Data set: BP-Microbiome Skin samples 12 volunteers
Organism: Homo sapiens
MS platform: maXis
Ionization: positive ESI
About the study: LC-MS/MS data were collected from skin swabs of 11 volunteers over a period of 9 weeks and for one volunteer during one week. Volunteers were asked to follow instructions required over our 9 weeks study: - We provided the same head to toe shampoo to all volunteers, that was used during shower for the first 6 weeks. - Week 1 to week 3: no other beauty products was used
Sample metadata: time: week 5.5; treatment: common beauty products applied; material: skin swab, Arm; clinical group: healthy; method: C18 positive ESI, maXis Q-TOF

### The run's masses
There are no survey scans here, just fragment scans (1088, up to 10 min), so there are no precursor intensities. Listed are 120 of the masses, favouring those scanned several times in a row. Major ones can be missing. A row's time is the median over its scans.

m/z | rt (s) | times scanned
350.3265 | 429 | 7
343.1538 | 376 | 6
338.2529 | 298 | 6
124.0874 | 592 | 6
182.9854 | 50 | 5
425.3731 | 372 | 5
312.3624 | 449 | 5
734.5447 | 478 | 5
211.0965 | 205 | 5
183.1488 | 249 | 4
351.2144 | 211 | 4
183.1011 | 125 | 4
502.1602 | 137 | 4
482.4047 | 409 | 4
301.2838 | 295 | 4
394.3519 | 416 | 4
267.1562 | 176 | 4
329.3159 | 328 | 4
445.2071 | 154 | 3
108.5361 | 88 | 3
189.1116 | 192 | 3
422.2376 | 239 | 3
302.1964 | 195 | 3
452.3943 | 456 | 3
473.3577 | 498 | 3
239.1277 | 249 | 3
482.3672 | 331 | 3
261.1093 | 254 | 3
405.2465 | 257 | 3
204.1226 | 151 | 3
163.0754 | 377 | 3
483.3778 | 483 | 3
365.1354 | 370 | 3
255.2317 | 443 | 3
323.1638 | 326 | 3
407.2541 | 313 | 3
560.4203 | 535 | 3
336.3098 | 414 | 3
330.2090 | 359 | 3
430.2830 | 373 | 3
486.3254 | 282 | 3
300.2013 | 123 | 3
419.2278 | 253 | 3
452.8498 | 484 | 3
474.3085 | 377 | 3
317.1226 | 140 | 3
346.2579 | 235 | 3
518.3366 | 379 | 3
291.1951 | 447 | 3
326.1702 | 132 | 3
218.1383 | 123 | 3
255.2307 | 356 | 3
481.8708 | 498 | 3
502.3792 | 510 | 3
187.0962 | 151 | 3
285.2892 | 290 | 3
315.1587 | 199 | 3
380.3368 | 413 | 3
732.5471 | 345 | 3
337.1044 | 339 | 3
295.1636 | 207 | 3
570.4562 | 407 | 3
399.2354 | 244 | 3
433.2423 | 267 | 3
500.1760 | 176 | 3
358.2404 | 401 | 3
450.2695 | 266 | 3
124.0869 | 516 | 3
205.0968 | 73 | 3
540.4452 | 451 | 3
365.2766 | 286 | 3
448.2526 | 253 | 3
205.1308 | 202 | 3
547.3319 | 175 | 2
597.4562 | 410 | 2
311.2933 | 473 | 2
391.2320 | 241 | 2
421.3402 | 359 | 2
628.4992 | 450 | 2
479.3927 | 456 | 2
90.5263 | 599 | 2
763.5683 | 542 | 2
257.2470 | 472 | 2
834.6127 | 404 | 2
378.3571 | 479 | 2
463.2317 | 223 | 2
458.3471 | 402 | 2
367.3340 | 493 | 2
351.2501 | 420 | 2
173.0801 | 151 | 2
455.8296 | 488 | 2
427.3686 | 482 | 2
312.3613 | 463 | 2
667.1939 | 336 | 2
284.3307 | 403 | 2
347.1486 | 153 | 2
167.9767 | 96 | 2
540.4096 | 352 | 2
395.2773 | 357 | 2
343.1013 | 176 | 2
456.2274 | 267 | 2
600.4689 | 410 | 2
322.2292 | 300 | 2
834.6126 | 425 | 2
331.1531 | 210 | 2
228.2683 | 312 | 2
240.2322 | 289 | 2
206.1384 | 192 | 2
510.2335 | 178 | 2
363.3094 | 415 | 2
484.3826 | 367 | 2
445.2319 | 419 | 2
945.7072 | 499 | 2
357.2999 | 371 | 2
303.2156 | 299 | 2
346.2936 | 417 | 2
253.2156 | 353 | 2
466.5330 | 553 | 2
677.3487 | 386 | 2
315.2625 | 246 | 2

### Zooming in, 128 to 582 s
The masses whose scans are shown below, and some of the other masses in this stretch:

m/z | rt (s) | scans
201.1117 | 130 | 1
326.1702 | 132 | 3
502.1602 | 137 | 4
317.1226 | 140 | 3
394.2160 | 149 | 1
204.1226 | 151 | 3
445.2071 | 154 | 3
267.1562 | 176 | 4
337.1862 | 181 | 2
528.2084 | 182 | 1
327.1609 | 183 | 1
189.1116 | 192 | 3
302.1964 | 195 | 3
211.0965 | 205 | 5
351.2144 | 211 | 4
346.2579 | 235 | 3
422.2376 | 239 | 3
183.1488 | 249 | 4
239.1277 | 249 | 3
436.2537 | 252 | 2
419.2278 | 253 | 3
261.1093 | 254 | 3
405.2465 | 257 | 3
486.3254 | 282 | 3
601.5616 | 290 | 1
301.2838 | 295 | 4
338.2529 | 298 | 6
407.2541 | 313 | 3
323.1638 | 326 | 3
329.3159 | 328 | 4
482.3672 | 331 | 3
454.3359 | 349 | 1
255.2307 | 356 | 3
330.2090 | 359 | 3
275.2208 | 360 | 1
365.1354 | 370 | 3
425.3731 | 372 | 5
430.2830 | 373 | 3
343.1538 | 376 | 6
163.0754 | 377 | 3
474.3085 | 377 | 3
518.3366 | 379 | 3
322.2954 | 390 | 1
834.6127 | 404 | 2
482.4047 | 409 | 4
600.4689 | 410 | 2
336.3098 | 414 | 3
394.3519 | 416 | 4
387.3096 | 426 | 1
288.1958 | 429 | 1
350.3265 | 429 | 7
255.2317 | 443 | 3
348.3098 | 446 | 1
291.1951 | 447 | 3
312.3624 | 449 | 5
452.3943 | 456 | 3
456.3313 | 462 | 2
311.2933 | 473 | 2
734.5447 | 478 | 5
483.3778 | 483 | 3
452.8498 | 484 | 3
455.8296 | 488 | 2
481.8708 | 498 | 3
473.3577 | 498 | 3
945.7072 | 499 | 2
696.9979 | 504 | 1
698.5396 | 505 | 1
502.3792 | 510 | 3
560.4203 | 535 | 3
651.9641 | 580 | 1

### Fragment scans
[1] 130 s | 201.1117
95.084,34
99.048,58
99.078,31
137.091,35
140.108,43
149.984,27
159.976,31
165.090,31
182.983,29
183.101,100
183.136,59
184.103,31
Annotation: Peaks explained: 183.101 C10H15O3+, 95.084 C7H11+. Tentative composition C10H17O4+. Some main peaks are unassigned, so the spectrum may be mixed.

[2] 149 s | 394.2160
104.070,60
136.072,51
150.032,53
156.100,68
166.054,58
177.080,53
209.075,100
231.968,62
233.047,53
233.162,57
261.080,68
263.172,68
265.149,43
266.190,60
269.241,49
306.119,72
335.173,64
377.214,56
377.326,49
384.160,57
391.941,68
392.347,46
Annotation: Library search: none. No formula scored well. By mass alone: 104.070 C4H10NO2+.

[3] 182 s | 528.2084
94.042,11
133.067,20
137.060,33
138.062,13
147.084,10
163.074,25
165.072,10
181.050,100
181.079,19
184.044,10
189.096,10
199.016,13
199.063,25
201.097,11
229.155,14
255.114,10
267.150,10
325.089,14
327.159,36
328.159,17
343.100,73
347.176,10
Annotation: Assigned product ions: 343.100 C15H19O9+, 327.159 C20H23O4+, 325.089 C15H17O8+, 181.050 C9H9O4+, 163.074 C10H11O2+, 137.060 C8H9O2+. Tentative composition C24H34NO12+.

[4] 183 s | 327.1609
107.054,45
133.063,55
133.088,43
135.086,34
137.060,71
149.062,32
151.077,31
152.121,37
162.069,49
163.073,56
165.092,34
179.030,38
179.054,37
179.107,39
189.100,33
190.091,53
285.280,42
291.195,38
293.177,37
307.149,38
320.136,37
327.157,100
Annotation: Ion formula C20H23O4+; adduct and structure open. This scan alone may not settle the call. Some main peaks are unassigned, so the spectrum may be mixed.

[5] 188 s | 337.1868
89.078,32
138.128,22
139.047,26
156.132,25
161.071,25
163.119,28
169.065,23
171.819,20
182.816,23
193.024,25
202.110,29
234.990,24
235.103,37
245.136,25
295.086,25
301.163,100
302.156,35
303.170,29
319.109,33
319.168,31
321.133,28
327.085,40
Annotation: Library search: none. No formula scored well. Losses from the precursor: 2 H2O to 301.163. By mass alone: 138.128 C9H16N+.

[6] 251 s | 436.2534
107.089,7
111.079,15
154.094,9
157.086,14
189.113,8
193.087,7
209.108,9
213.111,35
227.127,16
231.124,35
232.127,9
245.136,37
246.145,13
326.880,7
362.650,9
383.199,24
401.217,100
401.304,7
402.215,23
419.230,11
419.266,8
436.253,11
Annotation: Fragments: 419.230 C20H35O9+, 402.215 C19H32NO8+, 401.217 C20H33O8+, 227.127 C12H19O4+, 213.111 C11H17O4+, 157.086 C8H13O3+. Ion formula C20H38NO9+; adduct and structure open.

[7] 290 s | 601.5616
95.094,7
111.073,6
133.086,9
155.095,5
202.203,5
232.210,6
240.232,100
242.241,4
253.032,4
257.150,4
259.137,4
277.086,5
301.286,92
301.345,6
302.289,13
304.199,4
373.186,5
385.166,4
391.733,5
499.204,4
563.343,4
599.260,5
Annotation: Fragments: 301.286 C17H37N2O2+, 240.232 C15H30NO+. Ion formula C34H73N4O4+; adduct and structure open.

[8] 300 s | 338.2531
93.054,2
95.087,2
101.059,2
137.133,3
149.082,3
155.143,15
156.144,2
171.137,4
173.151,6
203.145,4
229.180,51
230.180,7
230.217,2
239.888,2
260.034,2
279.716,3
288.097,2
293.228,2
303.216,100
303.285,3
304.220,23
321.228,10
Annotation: Ion C16H36NO6+, likely [M+NH4]+ of C16H32O6; structure open.
Chance of each structure for C16H32O6 [M+NH4]+:
  [3-(2,3-dihydroxypropoxy)-2-hydroxypropyl] decanoate, CCCCCCCCCC(=O)OCC(O)COCC(O)CO 53%
  [2-(2,3-dihydroxypropoxy)-3-hydroxypropyl] decanoate, CCCCCCCCCC(=O)OCC(CO)OCC(O)CO 4%
  none of these 43%

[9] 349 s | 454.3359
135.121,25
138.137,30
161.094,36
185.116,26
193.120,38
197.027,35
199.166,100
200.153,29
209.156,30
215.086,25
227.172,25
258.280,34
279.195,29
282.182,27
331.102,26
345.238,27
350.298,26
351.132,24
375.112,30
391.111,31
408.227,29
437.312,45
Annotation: Ion formula C22H48NO8+; adduct and structure open. This scan alone may not settle the call. Some main peaks are unassigned, so the spectrum may be mixed.

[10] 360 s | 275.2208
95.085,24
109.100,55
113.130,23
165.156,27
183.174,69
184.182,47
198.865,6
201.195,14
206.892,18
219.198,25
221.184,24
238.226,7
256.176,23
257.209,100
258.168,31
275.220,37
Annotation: Fragments: 257.209 C15H29O3+, 183.174 C12H23O+. Lipid MG 12:0 (C15H30O4, [M+H]+); chains and positions are not fixed.

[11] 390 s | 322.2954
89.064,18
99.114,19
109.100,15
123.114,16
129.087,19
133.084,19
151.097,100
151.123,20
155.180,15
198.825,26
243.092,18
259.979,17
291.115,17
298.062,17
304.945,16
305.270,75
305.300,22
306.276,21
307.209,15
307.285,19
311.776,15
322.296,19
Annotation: Tentative composition C17H40NO4+. This scan alone may not settle the call. Some main peaks are unassigned, so the spectrum may be mixed.

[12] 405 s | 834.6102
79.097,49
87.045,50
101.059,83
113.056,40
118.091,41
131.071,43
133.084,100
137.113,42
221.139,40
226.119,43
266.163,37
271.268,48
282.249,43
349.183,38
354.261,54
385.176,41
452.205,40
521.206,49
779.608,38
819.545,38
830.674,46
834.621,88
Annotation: Tentative composition C48H84NO10+. The call may need more than this one scan.

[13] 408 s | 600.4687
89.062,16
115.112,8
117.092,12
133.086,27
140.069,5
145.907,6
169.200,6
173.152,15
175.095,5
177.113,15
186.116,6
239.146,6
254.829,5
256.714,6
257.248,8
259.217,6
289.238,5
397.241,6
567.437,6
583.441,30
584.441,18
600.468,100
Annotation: Fragments: 584.441 C29H62NO10+, 583.441 C30H63O10+, 177.113 C8H17O4+, 133.086 C6H13O3+. Ion formula C30H66NO10+; adduct and structure open.

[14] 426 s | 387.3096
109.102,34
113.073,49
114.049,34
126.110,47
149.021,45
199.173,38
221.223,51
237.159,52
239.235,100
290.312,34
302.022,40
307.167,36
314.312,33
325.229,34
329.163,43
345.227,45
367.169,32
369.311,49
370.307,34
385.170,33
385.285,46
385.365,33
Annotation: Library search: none. No formula scored well. By mass alone: 109.102 C8H13+.

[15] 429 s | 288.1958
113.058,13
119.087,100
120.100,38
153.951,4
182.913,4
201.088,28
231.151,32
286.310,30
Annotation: Tentative composition C18H26NO2+. Some main peaks are unassigned, so the spectrum may be mixed.

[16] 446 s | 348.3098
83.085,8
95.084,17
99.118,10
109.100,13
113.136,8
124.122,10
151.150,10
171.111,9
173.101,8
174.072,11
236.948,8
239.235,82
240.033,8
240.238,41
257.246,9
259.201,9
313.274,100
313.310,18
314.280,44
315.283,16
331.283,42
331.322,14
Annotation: Assigned ions: 331.283 C19H39O4+, 313.274 C19H37O3+, 239.235 C16H31O+, 95.084 C7H11+. Ion formula C19H42NO4+; adduct and structure open.

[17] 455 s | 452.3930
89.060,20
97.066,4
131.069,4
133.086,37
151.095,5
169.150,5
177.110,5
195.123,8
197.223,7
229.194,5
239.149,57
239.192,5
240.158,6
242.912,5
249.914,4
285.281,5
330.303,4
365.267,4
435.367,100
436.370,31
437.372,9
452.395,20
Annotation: Peaks explained: 435.367 C24H51O6+, 239.149 C10H23O6+, 229.194 C17H25+, 195.123 C8H19O5+, 151.095 C6H15O4+. Ion C24H54NO6+, likely [M+NH4]+ of C24H50O6; structure open. Likely class: Organooxygen compounds.
Chance of each structure for C24H50O6 [M+NH4]+:
  CCCCCCCCCCCCCCOCCOCCOCCOCCOCCO 52%
  none of these 48%

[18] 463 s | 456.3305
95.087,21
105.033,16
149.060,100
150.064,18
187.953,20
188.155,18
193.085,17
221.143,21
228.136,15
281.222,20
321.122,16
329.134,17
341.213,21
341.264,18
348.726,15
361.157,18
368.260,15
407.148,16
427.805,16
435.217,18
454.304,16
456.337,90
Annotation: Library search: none. No formula scored well. By mass alone: 95.087 C7H11+.

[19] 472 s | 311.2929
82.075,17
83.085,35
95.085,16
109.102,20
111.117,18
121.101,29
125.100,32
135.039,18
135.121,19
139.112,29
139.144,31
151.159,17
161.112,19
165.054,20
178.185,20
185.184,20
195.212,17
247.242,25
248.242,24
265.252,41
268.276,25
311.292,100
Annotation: Fragment formulas: 265.252 C18H33O+, 139.112 C9H15O+, 121.101 C9H13+, 83.085 C6H11+. Ion C20H39O2+, likely [M+H]+ of C20H38O2; structure open.

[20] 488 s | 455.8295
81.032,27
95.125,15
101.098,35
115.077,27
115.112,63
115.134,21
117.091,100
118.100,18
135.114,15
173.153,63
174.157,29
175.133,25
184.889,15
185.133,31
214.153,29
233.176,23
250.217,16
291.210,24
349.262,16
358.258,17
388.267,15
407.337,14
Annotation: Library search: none. No formula scored well.

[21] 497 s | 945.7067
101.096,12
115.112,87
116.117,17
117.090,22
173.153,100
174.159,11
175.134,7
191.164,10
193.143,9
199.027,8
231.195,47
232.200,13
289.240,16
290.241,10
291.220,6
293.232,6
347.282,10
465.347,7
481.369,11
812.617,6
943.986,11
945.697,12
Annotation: Assigned ions: 231.195 C13H27O3+, 173.153 C10H21O2+, 117.090 C6H13O2+, 115.112 C7H15O+. Tentative composition C49H101O16+.
Chance of each structure for C49H100O16 [M+H]+:
  CCCCOC(C)COC(C)COC(C)COC(C)COC(C)COC(C)COC(C)COC(C)COC(C)COC(C)COC(C)COC(C)COC(C)COC(C)COC(C)CO 11%
  CCCCOCC(C)OCC(C)OCC(C)OCC(C)OCC(C)OCC(C)OCC(C)OCC(C)OCC(C)OCC(C)OCC(C)OCC(C)OCC(C)OCC(C)OCC(C)O (in silico) 7%
  CC(C)COC(C)COC(C)COC(C)COC(C)COC(C)COC(C)COC(C)COC(C)COC(C)COC(C)COC(C)COC(C)COC(C)COC(C)COC(C)CO 6%
  none of these 76%

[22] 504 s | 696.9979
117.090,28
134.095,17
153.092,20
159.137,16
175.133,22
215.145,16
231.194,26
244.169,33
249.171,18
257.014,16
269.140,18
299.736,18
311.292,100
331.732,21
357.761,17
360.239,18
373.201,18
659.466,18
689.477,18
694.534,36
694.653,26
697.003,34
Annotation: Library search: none. No formula scored well.

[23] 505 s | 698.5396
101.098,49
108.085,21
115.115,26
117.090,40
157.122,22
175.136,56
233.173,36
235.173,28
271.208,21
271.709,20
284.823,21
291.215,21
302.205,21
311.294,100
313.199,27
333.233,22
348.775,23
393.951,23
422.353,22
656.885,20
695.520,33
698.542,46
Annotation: Tentative composition C36H76NO11+. This scan alone may not settle the call.

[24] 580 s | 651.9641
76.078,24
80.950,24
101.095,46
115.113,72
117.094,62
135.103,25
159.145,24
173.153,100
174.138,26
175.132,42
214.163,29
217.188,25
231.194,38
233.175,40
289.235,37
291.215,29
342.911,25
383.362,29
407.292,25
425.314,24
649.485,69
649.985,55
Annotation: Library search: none. No formula scored well. By mass alone: 115.113 C7H15O+.

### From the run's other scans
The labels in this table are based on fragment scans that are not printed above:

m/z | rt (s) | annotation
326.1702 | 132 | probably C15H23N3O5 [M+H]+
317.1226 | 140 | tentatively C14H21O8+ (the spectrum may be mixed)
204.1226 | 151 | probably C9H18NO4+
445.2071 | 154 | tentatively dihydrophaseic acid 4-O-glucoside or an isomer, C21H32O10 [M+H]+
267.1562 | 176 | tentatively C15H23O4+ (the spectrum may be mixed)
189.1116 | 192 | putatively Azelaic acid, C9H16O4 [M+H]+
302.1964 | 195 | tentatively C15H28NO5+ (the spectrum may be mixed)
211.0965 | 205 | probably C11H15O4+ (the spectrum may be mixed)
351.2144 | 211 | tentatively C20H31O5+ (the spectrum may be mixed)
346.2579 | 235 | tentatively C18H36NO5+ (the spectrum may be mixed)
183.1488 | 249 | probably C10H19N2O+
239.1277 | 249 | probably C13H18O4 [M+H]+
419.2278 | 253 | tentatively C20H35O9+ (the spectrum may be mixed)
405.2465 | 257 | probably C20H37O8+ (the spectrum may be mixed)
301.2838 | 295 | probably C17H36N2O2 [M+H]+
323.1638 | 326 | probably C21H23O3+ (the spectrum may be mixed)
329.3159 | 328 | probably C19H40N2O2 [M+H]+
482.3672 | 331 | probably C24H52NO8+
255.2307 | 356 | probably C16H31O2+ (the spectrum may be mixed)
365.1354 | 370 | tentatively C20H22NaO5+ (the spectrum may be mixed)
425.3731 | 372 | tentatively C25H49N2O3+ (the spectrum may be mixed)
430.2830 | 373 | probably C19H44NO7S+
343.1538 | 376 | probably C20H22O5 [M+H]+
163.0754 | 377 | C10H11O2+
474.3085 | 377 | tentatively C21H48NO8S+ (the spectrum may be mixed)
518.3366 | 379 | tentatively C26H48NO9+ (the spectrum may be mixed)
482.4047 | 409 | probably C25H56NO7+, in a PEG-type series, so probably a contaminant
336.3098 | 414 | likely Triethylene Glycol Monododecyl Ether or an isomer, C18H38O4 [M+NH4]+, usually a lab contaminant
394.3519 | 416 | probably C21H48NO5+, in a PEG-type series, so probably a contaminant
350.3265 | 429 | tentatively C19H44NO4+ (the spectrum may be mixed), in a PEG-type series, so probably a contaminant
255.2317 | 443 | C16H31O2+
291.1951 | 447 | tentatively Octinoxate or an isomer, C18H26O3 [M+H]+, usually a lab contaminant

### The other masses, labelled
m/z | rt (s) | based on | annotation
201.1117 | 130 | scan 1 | tentatively C10H17O4+ (the spectrum may be mixed)
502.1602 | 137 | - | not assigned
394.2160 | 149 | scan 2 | not assigned
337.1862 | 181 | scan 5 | not assigned
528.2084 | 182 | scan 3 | tentatively C24H34NO12+
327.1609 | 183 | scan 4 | probably C20H23O4+ (the spectrum may be mixed)
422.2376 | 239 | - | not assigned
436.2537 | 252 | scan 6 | C20H38NO9+
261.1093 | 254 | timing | probably [M+Na]+ of the molecule that gives 239.1277 (C13H18O4)
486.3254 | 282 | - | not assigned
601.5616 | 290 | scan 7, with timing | probably [2M+H]+ of the molecule that gives 301.2838 (C17H36N2O2)
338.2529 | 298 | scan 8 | probably C16H32O6 [M+NH4]+
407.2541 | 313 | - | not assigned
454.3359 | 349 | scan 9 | probably C22H48NO8+ (the spectrum may be mixed)
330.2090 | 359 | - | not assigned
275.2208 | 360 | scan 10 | MG 12:0, C15H30O4 [M+H]+
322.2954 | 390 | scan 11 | tentatively C17H40NO4+ (the spectrum may be mixed)
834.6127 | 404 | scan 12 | tentatively C48H84NO10+
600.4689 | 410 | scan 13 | C30H66NO10+, in a PEG-type series, so probably a contaminant
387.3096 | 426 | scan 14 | not assigned
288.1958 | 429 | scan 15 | tentatively C18H26NO2+ (the spectrum may be mixed)
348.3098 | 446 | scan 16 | C19H42NO4+
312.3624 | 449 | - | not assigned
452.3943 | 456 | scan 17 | probably C24H50O6 [M+NH4]+, in a PEG-type series, so probably a contaminant
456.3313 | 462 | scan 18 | not assigned
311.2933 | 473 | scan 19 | probably C20H38O2 [M+H]+
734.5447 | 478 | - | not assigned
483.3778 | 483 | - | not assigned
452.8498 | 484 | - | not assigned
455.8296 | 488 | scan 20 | not assigned
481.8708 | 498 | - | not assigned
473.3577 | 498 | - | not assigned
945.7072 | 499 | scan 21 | tentatively C49H101O16+
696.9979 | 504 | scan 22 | not assigned
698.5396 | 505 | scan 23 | tentatively C36H76NO11+
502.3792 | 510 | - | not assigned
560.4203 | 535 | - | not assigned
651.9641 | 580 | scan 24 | not assigned

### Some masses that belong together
- At 249 s, 2 masses probably come from one molecule, C13H18O4: 239.1277 [M+H]+ and 261.1093 [M+Na]+.
- At 295 s, 2 masses probably come from one molecule, C17H36N2O2: 301.2838 [M+H]+ and 601.5616 [2M+H]+.